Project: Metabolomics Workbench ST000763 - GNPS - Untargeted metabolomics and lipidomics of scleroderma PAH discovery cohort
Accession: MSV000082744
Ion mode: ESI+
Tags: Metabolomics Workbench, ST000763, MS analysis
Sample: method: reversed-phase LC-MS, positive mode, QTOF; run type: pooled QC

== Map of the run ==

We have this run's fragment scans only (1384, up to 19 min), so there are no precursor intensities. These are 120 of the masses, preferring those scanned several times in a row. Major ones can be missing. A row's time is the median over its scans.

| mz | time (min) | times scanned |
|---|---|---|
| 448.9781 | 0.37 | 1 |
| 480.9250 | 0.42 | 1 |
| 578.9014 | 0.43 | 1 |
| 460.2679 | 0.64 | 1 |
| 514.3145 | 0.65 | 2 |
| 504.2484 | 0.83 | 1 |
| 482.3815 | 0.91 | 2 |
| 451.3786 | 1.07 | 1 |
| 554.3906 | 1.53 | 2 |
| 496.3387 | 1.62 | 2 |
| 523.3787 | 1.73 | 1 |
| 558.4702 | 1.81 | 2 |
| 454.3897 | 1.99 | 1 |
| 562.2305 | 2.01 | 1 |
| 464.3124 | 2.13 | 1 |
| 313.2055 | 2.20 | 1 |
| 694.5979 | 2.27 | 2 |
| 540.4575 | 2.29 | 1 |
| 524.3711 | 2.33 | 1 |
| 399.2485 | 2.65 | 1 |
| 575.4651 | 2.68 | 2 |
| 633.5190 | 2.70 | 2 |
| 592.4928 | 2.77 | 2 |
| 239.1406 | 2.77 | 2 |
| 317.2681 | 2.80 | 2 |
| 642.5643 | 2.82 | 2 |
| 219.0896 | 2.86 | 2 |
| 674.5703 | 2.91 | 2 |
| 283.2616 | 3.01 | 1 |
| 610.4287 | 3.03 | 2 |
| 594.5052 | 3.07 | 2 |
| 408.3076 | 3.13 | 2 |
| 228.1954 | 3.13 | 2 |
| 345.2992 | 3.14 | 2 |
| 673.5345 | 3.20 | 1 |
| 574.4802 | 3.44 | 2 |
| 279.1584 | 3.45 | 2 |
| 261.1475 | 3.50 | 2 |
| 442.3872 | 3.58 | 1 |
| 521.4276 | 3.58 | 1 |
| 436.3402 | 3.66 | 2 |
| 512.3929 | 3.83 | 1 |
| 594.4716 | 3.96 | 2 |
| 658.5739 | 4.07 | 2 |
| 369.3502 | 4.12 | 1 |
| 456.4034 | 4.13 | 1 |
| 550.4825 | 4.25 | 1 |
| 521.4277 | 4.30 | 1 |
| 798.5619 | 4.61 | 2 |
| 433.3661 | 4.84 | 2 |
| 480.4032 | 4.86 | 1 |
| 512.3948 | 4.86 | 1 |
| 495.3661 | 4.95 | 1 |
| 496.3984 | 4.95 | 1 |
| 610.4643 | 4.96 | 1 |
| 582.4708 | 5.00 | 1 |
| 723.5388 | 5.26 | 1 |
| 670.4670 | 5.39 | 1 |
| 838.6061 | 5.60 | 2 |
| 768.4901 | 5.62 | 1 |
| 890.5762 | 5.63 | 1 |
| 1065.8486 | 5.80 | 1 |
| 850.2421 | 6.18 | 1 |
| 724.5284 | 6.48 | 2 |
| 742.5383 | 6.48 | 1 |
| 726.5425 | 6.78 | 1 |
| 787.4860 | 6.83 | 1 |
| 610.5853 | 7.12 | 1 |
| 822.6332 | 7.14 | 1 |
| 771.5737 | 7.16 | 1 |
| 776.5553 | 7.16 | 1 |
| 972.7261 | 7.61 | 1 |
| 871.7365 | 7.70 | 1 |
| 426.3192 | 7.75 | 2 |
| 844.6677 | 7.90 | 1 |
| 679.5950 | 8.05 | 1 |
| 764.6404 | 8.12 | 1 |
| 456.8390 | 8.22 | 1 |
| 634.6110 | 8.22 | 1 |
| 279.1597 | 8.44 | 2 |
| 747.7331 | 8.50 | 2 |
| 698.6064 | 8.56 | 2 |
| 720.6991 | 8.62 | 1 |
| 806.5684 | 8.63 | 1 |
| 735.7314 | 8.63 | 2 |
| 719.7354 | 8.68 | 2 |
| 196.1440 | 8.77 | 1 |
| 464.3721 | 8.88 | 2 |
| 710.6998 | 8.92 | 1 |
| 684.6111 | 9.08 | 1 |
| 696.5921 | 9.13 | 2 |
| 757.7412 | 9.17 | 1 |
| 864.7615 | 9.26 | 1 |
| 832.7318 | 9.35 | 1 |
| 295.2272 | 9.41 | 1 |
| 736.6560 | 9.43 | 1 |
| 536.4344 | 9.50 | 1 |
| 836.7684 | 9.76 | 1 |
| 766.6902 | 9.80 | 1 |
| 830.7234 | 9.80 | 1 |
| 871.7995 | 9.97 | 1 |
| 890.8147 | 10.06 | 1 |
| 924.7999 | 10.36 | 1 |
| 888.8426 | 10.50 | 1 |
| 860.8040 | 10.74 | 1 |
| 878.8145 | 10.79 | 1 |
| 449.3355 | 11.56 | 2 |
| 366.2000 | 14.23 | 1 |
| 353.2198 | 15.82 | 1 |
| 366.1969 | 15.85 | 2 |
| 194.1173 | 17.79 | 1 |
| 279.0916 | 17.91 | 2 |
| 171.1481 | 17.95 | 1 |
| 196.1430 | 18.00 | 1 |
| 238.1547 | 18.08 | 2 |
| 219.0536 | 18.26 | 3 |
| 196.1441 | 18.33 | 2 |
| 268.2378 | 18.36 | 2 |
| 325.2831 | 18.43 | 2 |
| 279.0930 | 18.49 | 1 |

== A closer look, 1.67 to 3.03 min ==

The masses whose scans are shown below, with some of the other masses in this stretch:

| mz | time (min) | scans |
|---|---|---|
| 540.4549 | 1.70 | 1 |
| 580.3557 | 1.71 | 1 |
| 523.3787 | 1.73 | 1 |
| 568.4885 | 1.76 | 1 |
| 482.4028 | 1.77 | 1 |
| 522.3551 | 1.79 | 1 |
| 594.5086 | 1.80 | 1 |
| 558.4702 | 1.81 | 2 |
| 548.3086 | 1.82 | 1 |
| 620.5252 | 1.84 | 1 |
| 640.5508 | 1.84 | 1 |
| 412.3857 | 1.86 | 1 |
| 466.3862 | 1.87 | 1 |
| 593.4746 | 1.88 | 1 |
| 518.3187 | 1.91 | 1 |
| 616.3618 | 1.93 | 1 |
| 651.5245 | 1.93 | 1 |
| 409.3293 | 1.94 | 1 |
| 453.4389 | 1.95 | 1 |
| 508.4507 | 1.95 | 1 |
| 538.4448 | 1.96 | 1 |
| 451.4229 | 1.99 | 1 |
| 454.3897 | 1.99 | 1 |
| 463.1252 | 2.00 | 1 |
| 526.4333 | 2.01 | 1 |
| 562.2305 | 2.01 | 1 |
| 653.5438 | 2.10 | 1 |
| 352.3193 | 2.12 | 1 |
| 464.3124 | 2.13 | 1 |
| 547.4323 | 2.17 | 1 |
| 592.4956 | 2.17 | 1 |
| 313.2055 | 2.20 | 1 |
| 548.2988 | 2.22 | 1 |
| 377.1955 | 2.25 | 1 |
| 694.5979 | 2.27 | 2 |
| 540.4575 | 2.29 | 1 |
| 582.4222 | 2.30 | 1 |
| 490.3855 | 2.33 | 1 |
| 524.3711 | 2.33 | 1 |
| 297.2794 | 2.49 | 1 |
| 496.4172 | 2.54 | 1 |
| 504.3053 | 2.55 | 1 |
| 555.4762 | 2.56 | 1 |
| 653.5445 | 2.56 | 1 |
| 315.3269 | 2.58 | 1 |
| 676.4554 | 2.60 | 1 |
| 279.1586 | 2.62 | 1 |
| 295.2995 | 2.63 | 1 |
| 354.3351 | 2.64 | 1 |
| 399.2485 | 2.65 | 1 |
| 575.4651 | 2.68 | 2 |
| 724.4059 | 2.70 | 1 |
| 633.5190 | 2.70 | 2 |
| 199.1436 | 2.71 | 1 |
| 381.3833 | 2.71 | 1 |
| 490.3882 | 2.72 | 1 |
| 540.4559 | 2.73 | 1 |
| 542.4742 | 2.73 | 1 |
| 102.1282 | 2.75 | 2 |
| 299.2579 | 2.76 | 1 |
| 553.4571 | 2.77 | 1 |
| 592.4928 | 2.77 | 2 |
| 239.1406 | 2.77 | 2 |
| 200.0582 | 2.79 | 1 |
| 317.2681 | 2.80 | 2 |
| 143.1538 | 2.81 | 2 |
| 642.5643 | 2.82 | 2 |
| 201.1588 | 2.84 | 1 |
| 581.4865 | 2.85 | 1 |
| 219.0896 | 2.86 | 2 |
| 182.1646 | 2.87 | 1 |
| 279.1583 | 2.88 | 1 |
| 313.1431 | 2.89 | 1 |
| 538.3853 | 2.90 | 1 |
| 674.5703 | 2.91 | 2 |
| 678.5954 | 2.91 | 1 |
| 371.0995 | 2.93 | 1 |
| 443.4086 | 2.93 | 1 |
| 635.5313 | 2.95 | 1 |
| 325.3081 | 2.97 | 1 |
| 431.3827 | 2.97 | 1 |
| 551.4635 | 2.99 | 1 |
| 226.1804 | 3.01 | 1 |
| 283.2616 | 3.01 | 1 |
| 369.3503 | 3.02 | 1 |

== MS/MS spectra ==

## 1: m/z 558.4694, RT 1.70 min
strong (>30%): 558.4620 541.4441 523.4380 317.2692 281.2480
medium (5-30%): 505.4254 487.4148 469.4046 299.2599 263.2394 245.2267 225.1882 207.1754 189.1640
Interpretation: Losses from the precursor: NH3 to 541.4441. Formula candidates: C32H64NO6+ 0.78. The first would be C32H60O6 as [M+NH4]+. Assuming C32H64NO6+: assigned product ions: 541.4441 C32H61O6+, 523.4380 C32H59O5+, 505.4254 C32H57O4+, 487.4148 C32H55O3+, 469.4046 C32H53O2+, 317.2692 C18H37O4+, 299.2599 C18H35O3+, 281.2480 C18H33O2+, 245.2267 C18H29+, 207.1754 C14H23O+, 189.1640 C14H21+.

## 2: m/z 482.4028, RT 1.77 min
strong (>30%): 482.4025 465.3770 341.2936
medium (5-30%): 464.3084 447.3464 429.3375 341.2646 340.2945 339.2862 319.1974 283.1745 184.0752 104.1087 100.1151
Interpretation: Ion formula C25H56NO7+; adduct and structure open. A better scan would help confirm this.

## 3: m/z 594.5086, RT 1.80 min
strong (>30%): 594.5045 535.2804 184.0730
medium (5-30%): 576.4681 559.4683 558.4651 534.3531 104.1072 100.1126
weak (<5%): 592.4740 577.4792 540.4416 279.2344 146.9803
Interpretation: Small ions: 104.1072 C5H14NO+, 100.1126 C6H14N+.

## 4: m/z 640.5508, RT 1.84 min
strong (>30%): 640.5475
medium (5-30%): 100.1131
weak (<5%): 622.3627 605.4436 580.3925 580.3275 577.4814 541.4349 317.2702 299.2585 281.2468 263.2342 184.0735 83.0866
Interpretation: Formula candidates: C38H74NO6+ 0.68. Assuming C38H74NO6+: assigned product ions: 577.4814 C36H65O5+, 317.2702 C18H37O4+, 299.2585 C18H35O3+, 281.2468 C18H33O2+, 83.0866 C6H11+.

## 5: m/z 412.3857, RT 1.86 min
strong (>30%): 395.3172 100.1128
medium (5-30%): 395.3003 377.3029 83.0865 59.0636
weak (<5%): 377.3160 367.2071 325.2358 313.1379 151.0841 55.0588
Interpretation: Small ions: 100.1128 C6H14N+, 83.0865 C6H11+.

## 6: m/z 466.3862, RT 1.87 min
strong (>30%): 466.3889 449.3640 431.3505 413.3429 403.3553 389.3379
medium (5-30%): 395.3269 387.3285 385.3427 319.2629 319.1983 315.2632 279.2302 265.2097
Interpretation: A weak lead: FA 28:4;O2, C28H48O4, [M+NH4]+. Estimated probability 0.58.
Peak formulas, by exact mass: 466.3889: precursor | 449.3640: C28H49O4+ loss of NH3 | 431.3505: C28H47O3+ loss of H2O + NH3 | 413.3429: C28H45O2+ loss of 2 H2O + NH3 | 403.3553: C27H47O2+ loss of CH5NO2 | 387.3285: C26H43O2+ | 319.2629: C21H35O2+ loss of C7H17NO2

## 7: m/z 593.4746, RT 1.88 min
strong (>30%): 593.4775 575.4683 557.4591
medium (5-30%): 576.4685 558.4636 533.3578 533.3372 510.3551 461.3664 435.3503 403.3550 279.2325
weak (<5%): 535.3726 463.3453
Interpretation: Ion formula C36H65O6+; adduct and structure open. Estimated probability 0.96.
Peak formulas, by exact mass: 593.4775: precursor | 575.4683: C36H63O5+ loss of H2O | 558.4636: C36H62O4+• | 557.4591: C36H61O4+ loss of 2 H2O | 463.3453: C28H47O5+ loss of C8H18O | 435.3503: C27H47O4+ loss of C9H18O2 | 403.3550: C27H47O2+ loss of C9H18O4 | 279.2325: C18H31O2+

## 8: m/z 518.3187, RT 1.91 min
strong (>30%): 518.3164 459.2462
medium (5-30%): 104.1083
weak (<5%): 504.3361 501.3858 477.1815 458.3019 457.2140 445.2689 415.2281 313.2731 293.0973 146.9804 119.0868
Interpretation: Losses from the precursor: C3H9N to 459.2462. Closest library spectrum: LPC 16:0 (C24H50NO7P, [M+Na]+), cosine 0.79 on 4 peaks; too weak to name it.

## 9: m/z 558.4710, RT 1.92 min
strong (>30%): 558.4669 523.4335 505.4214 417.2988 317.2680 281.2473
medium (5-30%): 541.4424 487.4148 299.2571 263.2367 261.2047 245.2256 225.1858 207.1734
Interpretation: Tentative composition C32H64NO6+. Estimated probability 0.89.
Peak formulas, by exact mass: 558.4669: precursor | 523.4335: C32H59O5+ loss of H2O + NH3 | 487.4148: C32H55O3+ | 317.2680: C18H37O4+ | 299.2571: C18H35O3+ | 281.2473: C18H33O2+ | 263.2367: C18H31O+ | 261.2047: C14H29O4+ | 245.2256: C18H29+ | 225.1858: C14H25O2+ | 207.1734: C14H23O+

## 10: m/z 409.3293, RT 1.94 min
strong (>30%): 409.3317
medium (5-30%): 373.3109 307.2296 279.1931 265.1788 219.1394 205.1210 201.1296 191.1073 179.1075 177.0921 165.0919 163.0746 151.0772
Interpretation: Tentative composition C25H45O4+. A better scan would help confirm this.

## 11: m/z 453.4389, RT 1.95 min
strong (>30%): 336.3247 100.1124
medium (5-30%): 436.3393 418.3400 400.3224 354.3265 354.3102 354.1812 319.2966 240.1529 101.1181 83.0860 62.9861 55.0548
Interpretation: Small ions: 100.1124 C6H14N+, 83.0860 C6H11+, 55.0548 C4H7+. Formula candidates: C28H57N2O2+ 0.16.

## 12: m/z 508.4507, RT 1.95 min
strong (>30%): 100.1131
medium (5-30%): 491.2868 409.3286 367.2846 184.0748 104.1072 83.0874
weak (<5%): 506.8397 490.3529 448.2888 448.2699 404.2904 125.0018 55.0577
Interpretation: Tentative composition C35H58NO+. Estimated probability 0.51.
Peak formulas, by exact mass: 184.0748: C12H10NO+ | 104.1072: C5H14NO+ | 100.1131: C6H14N+

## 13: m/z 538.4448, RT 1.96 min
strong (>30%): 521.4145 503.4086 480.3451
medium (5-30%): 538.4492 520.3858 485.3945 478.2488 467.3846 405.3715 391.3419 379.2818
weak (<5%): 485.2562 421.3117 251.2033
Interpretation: Ion formula C32H60NO5+; adduct and structure open. A better scan would help confirm this.

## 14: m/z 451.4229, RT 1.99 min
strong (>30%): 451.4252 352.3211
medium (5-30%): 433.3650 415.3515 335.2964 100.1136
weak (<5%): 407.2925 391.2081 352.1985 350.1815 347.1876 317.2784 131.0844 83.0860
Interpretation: Formula candidates: C28H55N2O2+ 0.20.

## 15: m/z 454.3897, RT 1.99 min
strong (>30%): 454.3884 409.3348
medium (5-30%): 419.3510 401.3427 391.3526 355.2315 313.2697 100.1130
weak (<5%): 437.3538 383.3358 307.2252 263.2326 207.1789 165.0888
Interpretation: Losses from the precursor: C2H7N to 409.3348. Small ions: 100.1130 C6H14N+.

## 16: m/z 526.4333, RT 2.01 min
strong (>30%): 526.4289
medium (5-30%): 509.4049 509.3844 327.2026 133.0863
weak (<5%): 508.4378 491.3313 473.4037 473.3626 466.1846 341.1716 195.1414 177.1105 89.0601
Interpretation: Likely formula C27H56O8 ([M+NH4]+, ion C27H60NO8+). Estimated probability 0.78. Class: Organooxygen compounds. A better scan would help confirm this.
Peak formulas, by exact mass: 526.4289: precursor | 509.4049: C27H57O8+ loss of NH3 | 327.2026: C14H31O8+ loss of C13H29N

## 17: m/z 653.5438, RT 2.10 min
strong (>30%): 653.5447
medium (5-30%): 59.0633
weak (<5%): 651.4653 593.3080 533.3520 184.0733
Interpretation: Tentative composition C38H73N2O6+. This ion alone may not settle the call.

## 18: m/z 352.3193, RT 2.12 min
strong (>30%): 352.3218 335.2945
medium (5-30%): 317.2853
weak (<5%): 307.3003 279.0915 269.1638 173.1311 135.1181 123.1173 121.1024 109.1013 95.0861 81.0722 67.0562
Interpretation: Ion formula C22H42NO2+; adduct and structure open. Estimated probability 0.99.
Peak formulas, by exact mass: 352.3218: precursor | 335.2945: C22H39O2+ loss of NH3 | 317.2853: C22H37O+ loss of H2O + NH3 | 307.3003: C21H39O+ loss of CH3NO | 135.1181: C10H15+ | 123.1173: C9H15+ | 121.1024: C9H13+ | 109.1013: C8H13+ | 95.0861: C7H11+

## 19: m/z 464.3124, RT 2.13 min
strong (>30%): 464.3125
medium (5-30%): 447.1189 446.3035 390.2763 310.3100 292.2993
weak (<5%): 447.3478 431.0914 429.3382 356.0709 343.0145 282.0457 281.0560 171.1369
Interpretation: A weak lead: LPE O-18:2, C23H46NO6P, [M+H]+. A better scan would help confirm this. Estimated probability 0.67.
Peak formulas, by exact mass: 464.3125: precursor | 446.3035: C23H45NO5P+ loss of H2O | 390.2763: C20H41NO4P+ loss of C3H6O2 | 310.3100: C20H40NO+ loss of C3H7O5P | 292.2993: C20H38N+ loss of C3H9O6P

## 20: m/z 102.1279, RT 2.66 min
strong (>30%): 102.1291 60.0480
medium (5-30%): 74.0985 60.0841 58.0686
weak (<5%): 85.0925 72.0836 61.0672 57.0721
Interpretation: Tentative composition C6H16N+. May be an in-source fragment.

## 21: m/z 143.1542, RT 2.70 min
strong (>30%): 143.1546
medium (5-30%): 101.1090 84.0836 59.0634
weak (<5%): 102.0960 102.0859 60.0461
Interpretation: Tentative composition C8H19N2+. This ion alone may not settle the call.

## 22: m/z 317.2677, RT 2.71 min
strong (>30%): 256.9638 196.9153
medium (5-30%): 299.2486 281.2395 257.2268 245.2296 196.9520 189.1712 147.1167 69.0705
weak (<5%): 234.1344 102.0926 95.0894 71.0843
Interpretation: Likely formula C18H36O4 ([M+H]+, ion C18H37O4+). Much of the strong signal is not assigned to this ion.

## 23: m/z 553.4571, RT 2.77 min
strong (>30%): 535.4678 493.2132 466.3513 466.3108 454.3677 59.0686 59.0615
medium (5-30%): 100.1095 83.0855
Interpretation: Small ions: 83.0855 C6H11+, 59.0615 C2H7N2+.

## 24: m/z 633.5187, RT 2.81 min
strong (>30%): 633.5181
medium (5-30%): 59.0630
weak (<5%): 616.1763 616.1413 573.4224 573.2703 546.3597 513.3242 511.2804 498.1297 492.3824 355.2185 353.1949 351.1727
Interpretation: Tentative composition C38H69N2O5+. This ion alone may not settle the call.

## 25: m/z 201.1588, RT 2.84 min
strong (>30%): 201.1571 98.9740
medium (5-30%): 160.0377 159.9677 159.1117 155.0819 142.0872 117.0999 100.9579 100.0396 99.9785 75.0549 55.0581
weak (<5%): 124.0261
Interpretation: Losses from the precursor: C3H6 to 159.1117. Small ions: 142.0872 C7H12NO2+, 100.0396 C4H6NO2+, 75.0549 C2H7N2O+.

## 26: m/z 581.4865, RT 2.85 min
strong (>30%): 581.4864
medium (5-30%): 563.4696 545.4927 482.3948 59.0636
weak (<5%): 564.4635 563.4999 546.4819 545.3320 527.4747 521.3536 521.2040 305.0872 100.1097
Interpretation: Losses from the precursor: NH3 to 564.4635.

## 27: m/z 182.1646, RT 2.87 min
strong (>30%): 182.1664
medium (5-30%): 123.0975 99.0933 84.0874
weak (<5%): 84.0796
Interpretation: Tentative composition C10H20N3+. The call may need more than this one scan.

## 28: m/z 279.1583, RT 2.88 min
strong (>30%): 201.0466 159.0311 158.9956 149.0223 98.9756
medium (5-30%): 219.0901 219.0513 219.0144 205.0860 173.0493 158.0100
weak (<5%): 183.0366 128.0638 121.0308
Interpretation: Likely calcium adduct ion: CaC10H27N2O4+. Estimated probability 0.73.

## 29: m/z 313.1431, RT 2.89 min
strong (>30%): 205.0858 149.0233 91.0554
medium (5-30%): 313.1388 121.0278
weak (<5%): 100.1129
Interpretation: Likely Benzyl butyl phthalate, CCCCOC(=O)c1ccccc1C(=O)OCc1ccccc1 or a close isomer (C19H20O4, [M+H]+). Estimated probability 0.81.
Peak formulas, by exact mass: 205.0858: C12H13O3+ loss of C7H8O | 149.0233: C8H5O3+ loss of C11H16O | 121.0278: C7H5O2+ loss of C12H16O2 | 91.0554: C7H7+
Structure candidates for C19H20O4 [M+H]+, most likely first: Benzyl butyl phthalate, CCCCOC(=O)c1ccccc1C(=O)OCc1ccccc1: 0.45 | not listed: 0.55

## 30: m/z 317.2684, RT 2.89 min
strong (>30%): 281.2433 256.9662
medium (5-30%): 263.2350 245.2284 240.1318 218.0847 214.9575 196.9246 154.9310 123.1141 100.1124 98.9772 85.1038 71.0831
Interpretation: Tentative composition C18H37O4+. Much of the strong signal is not assigned to this ion.

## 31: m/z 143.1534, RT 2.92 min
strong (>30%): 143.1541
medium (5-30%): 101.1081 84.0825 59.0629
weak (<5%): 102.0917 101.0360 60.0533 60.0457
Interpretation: Likely formula C8H18N2 ([M+H]+, ion C8H19N2+).

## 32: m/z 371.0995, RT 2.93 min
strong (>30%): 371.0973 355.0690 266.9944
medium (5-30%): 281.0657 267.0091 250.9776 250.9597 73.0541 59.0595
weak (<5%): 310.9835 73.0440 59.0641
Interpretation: Likely siloxane background ion. Estimated probability 0.95.

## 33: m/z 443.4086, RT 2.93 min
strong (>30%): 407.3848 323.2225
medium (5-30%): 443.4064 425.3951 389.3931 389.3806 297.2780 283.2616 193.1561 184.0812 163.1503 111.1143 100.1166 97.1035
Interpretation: Tentative composition C27H55O4+.

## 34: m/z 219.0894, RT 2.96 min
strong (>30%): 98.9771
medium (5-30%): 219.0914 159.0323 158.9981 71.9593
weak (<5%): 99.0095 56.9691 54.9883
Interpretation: Likely metal adduct ion. Estimated probability 0.71.

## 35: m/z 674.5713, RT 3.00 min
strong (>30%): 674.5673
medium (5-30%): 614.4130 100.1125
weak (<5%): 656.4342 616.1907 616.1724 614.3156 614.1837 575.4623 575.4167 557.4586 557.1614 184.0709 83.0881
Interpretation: Tentative composition C42H76NO5+. A better scan would help confirm this.

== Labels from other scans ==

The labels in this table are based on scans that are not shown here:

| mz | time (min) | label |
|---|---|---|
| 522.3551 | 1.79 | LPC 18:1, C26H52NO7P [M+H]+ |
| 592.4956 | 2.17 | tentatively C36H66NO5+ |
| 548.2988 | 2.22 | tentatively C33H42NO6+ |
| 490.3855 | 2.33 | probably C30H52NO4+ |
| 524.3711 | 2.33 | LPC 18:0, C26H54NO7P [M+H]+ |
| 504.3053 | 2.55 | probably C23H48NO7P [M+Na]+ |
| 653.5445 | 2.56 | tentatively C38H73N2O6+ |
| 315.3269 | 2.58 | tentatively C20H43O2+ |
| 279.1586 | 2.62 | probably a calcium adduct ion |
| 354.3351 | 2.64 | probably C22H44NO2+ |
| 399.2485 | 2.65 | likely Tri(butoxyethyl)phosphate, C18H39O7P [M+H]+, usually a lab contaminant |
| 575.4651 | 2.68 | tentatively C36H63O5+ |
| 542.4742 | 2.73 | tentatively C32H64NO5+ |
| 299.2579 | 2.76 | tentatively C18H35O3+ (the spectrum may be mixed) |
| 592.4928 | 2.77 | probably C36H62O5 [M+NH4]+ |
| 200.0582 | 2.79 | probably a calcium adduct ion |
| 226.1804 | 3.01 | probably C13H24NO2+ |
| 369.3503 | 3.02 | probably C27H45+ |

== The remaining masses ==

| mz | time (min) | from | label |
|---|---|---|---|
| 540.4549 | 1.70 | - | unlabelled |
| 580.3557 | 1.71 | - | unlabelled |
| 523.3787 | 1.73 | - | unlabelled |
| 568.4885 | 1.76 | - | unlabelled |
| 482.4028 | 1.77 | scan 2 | probably C25H56NO7+ |
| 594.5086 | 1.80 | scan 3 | unlabelled |
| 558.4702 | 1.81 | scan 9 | tentatively C32H64NO6+ |
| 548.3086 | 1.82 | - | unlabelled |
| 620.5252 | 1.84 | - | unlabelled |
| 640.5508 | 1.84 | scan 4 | unlabelled |
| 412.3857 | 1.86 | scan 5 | unlabelled |
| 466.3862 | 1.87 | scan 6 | tentatively FA 28:4;O2, C28H48O4 [M+NH4]+ |
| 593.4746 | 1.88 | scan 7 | C36H65O6+ |
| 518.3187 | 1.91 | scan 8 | unlabelled |
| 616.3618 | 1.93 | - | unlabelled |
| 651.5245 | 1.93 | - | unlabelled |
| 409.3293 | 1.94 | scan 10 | tentatively C25H45O4+ |
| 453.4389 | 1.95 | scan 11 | unlabelled |
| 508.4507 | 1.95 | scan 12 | tentatively C35H58NO+ |
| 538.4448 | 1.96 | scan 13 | probably C32H60NO5+ |
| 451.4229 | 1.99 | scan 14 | unlabelled |
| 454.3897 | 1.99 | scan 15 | unlabelled |
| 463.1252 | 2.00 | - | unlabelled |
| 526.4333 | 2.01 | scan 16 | probably C27H56O8 [M+NH4]+ |
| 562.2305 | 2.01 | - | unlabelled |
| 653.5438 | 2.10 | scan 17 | tentatively C38H73N2O6+ |
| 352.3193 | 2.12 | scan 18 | C22H42NO2+ |
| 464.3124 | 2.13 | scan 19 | tentatively LPE O-18:2, C23H46NO6P [M+H]+ |
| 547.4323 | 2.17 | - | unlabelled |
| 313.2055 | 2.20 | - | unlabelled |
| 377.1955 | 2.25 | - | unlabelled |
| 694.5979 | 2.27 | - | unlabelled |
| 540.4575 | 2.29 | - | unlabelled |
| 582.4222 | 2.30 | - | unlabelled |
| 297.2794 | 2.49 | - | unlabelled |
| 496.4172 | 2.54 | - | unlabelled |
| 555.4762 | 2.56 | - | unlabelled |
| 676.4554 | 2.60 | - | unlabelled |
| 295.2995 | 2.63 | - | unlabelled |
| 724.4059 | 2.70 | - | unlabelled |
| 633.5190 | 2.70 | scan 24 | tentatively C38H69N2O5+ |
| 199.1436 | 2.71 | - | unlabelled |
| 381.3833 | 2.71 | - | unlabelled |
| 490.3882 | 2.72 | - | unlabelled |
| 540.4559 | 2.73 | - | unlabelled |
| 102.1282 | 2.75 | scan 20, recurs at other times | tentatively C6H16N+ (perhaps background, or a peak's tail) |
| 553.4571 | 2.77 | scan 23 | unlabelled |
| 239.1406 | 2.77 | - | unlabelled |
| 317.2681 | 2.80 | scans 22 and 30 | probably C18H36O4 [M+H]+ (the spectrum may be mixed) |
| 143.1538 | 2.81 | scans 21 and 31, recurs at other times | probably C8H18N2 [M+H]+ (perhaps background, or a peak's tail) |
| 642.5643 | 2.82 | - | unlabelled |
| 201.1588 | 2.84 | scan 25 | unlabelled |
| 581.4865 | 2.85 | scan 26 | unlabelled |
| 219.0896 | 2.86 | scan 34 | probably a metal adduct ion |
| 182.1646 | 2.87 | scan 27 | tentatively C10H20N3+ |
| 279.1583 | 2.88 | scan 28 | probably a calcium adduct ion |
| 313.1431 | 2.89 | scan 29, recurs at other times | likely Benzyl butyl phthalate or an isomer, C19H20O4 [M+H]+, usually a lab contaminant (perhaps background, or a peak's tail) |
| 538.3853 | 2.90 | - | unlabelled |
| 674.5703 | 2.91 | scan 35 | tentatively C42H76NO5+ |
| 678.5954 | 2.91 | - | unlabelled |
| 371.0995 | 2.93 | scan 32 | probably a siloxane background ion |
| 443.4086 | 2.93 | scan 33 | tentatively C27H55O4+ |
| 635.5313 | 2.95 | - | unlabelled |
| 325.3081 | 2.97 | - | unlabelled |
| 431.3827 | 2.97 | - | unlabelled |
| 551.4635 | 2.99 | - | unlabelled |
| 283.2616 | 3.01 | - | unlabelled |